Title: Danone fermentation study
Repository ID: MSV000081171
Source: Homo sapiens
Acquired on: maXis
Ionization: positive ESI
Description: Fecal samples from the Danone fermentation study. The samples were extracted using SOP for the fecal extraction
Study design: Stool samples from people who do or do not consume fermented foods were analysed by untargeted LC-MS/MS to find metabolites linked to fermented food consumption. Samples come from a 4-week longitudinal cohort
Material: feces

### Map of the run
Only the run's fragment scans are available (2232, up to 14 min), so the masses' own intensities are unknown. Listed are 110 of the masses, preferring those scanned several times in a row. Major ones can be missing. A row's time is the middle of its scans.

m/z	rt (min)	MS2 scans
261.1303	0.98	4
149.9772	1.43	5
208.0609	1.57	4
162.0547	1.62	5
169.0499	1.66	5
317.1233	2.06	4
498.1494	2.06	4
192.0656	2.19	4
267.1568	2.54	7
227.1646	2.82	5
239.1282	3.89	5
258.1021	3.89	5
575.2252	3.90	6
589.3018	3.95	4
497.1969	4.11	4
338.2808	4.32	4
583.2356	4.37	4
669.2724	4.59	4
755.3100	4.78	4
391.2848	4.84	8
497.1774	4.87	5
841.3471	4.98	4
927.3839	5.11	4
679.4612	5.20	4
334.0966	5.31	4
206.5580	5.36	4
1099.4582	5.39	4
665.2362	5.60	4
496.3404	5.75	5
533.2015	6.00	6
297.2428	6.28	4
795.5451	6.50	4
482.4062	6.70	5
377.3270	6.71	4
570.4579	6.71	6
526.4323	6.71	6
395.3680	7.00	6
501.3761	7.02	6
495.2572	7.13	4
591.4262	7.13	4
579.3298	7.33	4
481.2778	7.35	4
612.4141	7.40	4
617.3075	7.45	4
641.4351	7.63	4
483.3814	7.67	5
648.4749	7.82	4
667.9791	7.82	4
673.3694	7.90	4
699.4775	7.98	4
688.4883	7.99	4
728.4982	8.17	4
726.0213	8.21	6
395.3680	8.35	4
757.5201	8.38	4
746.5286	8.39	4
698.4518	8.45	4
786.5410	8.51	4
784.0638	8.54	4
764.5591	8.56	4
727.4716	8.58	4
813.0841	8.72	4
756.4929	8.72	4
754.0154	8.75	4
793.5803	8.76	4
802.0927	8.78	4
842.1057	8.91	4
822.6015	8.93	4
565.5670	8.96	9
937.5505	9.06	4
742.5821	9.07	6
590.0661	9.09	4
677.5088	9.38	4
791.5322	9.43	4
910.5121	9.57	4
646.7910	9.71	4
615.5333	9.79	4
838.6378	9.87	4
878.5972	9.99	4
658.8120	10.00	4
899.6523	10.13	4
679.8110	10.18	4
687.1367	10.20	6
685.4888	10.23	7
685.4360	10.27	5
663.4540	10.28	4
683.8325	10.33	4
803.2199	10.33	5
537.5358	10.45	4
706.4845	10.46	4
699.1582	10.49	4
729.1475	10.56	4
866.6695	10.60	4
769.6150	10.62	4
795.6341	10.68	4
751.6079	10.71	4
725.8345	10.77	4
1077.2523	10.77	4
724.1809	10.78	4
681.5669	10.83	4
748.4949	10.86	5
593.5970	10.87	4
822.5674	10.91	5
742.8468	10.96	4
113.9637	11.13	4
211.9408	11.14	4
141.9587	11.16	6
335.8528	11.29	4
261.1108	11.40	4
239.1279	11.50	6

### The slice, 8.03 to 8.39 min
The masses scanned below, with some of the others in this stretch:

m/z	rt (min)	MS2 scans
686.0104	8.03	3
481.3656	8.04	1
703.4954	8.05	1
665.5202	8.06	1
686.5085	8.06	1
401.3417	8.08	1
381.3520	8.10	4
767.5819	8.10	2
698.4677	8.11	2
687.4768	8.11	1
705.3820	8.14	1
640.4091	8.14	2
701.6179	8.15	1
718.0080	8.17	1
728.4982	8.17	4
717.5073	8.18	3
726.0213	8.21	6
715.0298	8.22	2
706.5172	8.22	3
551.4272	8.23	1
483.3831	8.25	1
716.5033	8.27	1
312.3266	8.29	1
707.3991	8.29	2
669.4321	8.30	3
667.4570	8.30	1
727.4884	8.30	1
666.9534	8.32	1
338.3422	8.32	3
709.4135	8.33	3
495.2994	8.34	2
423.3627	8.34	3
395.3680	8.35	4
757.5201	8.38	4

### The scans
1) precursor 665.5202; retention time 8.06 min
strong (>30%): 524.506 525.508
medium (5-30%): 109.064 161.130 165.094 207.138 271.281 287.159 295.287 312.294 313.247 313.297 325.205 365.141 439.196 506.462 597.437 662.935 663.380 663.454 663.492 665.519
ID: C35H74N2O7P+; most likely C35H73N2O7P as [M+H]+. No structure assigned. A better scan would help confirm this.
Assigned peaks: 665.519 precursor; 524.506 C33H66NO3+; 207.138 C13H19O2+; 109.064 C7H9O+

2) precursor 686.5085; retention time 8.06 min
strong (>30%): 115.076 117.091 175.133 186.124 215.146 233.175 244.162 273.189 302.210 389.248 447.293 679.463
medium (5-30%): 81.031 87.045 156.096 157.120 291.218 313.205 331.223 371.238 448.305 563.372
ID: Small ions: 117.091 C6H13O2+, 115.076 C6H11O2+, 87.045 C4H7O2+.

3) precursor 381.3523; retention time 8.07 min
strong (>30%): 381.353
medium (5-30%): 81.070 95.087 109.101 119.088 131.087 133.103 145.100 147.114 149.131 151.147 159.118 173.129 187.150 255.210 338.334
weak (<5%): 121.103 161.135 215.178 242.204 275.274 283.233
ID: Ion formula probably C28H45+. A better scan would help confirm this.

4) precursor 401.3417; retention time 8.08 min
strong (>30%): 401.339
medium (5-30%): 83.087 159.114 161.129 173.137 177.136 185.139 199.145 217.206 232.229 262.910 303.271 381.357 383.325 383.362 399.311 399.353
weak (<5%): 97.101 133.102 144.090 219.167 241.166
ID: Ion formula probably C27H45O2+.

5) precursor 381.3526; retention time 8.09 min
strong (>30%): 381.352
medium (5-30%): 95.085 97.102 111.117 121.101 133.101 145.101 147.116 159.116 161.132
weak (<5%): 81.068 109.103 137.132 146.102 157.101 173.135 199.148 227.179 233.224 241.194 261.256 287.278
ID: Ion formula probably C28H45+.
Assigned peaks: 381.352 precursor; 241.194 C18H25+; 227.179 C17H23+; 199.148 C15H19+; 161.132 C12H17+; 159.116 C12H15+; 157.101 C12H13+; 147.116 C11H15+; 145.101 C11H13+; 133.101 C10H13+; 121.101 C9H13+; 111.117 C8H15+; 97.102 C7H13+

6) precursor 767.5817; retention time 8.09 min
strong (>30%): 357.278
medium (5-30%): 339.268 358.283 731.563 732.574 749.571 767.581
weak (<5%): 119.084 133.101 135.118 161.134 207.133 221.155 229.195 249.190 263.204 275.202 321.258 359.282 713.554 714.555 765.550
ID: C48H79O7+; most likely C48H78O7 as [M+H]+. No structure assigned.
Assigned peaks: 767.581 precursor; 749.571 C48H77O6+; 731.563 C48H75O5+; 357.278 C24H37O2+; 339.268 C24H35O+; 161.134 C12H17+
Ranked candidates for C48H78O7 [M+H]+: CC(CCC(=O)OC1CCC2(C)C(C1)CC(O)C1C2CCC2(C)C(C(C)CCC(=O)O)CCC12)C1CCC2C3C(O)CC4CC(O)CCC4(C)C3CCC12C 12%; CC(CCC(=O)OC1CCC2(C)C(CCC3C2CC(O)C2(C)C(C(C)CCC(=O)O)CCC32)C1)C1CCC2C3CCC4CC(O)CCC4(C)C3CC(O)C12C 8%; CC(CCC(=O)O)C1CCC2C3C(O)CC4CC(OC(=O)CCC(C)C5CCC6C7CCC8CC(O)CCC8(C)C7CC(O)C56C)CCC4(C)C3CCC12C 3%; CC(CCC(=O)OC1CCC2(C)C(C1)CC(O)C1C2CCC2(C)C(C(C)CCC(=O)O)CCC12)C1CCC2C3CC(O)C4CC(O)CCC4(C)C3CCC12C 3%; CC(CCC(=O)OC1CC2CC(O)CCC2(C)C2CCC3(C)C(C(C)CCC(=O)O)CCC3C12)C1CCC2C3C(O)CC4CC(O)CCC4(C)C3CCC12C 3%; none of these 71%

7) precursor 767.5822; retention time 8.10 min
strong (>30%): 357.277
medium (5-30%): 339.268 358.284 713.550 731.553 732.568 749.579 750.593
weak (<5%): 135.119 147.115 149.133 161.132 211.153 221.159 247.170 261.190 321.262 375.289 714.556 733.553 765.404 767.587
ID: The ion is C48H79O7+. A better scan would help confirm this.

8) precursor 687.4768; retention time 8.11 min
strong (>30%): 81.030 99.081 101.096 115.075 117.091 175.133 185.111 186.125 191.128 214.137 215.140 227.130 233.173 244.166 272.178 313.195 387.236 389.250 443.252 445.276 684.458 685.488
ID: Small ions: 117.091 C6H13O2+, 115.075 C6H11O2+, 99.081 C6H11O+.

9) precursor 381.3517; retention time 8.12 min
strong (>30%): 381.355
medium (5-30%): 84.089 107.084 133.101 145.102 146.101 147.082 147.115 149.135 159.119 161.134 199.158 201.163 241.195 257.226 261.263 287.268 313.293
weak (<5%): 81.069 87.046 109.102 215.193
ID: Small ions: 145.102 C11H13+, 133.101 C10H13+, 81.069 C6H9+.

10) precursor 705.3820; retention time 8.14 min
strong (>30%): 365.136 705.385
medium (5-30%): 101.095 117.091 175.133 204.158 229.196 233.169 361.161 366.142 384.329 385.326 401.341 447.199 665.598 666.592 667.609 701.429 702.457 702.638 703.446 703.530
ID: Ion formula probably C36H58NaO12+. A better scan would help confirm this.

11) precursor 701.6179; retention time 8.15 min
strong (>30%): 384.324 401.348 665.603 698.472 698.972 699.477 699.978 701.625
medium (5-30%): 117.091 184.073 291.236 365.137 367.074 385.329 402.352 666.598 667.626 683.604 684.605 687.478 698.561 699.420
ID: The ion is C44H81N2O4+. A better scan would help confirm this. Much of the strong signal is not assigned to this ion.

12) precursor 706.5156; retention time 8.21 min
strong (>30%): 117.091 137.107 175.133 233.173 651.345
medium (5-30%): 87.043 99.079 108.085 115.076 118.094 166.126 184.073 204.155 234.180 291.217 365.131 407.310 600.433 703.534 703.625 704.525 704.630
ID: Small ions: 137.107 C8H13N2+, 115.076 C6H11O2+.

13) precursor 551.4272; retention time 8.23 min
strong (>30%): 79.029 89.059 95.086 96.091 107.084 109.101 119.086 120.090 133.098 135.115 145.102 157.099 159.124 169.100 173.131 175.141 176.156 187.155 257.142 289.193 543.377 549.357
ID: The ion is C40H55O+. A better scan would help confirm this.

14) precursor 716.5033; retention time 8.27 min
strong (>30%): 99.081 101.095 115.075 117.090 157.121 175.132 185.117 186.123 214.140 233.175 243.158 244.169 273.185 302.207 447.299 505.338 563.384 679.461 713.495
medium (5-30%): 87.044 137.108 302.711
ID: Small ions: 137.108 C8H13N2+, 115.075 C6H11O2+, 99.081 C6H11O+, 87.044 C4H7O2+.

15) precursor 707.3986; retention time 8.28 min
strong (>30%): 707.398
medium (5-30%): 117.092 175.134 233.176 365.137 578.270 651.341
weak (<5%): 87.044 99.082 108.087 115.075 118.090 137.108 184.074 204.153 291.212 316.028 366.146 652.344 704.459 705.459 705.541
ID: Small ions: 137.108 C8H13N2+, 87.044 C4H7O2+.

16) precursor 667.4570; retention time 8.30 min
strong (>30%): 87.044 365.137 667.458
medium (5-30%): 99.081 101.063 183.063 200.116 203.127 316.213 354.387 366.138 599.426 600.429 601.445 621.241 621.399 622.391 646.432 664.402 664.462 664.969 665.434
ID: Small ions: 87.044 C4H7O2+.

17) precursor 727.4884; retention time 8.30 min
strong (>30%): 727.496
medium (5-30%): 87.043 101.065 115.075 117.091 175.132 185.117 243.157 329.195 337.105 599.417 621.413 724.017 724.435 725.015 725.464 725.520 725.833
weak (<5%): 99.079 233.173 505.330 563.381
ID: Small ions: 117.091 C6H13O2+, 87.043 C4H7O2+.

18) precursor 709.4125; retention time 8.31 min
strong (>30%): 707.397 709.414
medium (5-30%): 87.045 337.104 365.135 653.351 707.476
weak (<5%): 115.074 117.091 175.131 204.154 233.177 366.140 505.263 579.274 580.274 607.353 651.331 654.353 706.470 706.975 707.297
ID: Neutral losses: C4H8 to 653.351. Small ions: 117.091 C6H13O2+.

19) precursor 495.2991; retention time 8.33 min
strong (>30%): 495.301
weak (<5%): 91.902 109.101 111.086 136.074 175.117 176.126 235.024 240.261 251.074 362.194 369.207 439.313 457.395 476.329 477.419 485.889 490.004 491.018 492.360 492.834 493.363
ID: The ion is C29H45NaO3P+. Another ion of the same compound would help confirm this.

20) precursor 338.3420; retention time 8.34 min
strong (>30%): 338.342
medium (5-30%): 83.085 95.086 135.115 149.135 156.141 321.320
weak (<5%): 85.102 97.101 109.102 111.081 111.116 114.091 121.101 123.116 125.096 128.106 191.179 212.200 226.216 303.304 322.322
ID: A weak lead: FA 22:1 amide, C22H43NO, [M+H]+.

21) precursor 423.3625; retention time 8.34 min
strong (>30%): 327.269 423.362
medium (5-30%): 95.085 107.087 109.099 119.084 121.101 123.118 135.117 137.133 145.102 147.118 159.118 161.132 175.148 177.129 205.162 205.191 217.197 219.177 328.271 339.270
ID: The ion is C30H47O+. A better scan would help confirm this.

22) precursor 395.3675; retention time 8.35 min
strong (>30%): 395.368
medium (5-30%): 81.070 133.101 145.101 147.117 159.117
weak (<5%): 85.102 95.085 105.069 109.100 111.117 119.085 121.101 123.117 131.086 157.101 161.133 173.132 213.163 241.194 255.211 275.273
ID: Ion formula probably C29H47+.
Assigned peaks: 395.368 precursor; 275.273 C20H35+; 255.211 C19H27+; 213.163 C16H21+; 173.132 C13H17+; 161.133 C12H17+; 159.117 C12H15+; 157.101 C12H13+; 147.117 C11H15+; 145.101 C11H13+; 133.101 C10H13+; 131.086 C10H11+; 123.117 C9H15+; 121.101 C9H13+; 119.085 C9H11+; 111.117 C8H15+; 109.100 C8H13+; 105.069 C8H9+; 95.085 C7H11+; 85.102 C6H13+; 81.070 C6H9+
Ranked candidates: Ikshusterol, CCC(CCC(C)C1CCC2C3C(O)C=C4CC(O)CCC4(C)C3CCC12C)C(C)C as [M+H-2H2O]+ 19%; Stigmast-4-ene-3,6-diol, CCC(CCC(C)C1CCC2C3CC(O)C4=CC(O)CCC4(C)C3CCC12C)C(C)C as [M+H-2H2O]+ 4%; CCC(CCC(C)C1CCC2C3C=CC4=CC=CCC4(C)C3CCC12C)C(C)C as [M+H]+ 4%; none of these 73%

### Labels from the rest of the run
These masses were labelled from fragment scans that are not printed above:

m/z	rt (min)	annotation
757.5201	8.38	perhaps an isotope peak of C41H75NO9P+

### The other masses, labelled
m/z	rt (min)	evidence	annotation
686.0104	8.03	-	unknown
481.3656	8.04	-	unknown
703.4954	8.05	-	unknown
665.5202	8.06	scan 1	probably C35H73N2O7P [M+H]+
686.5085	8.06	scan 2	unknown
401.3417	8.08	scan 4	tentatively C27H45O2+
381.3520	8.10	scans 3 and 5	tentatively C28H45+
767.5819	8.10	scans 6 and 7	probably C48H78O7 [M+H]+
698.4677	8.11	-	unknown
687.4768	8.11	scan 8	unknown
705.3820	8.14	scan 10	tentatively C36H58NaO12+
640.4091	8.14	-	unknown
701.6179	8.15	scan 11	probably C44H81N2O4+ (the spectrum may be mixed)
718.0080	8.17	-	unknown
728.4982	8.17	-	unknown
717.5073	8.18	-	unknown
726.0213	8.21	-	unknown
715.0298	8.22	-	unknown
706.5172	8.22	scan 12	unknown
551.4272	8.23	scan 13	probably C40H55O+
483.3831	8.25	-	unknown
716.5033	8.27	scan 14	unknown
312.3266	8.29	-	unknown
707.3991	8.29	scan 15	unknown
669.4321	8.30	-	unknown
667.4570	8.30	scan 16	unknown
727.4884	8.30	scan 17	unknown
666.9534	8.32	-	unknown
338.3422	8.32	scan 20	tentatively FA 22:1 amide, C22H43NO [M+H]+, usually a lab contaminant
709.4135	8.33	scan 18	unknown
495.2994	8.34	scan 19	probably C29H45NaO3P+
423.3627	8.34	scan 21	probably C30H47O+
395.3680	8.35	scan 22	tentatively C29H47+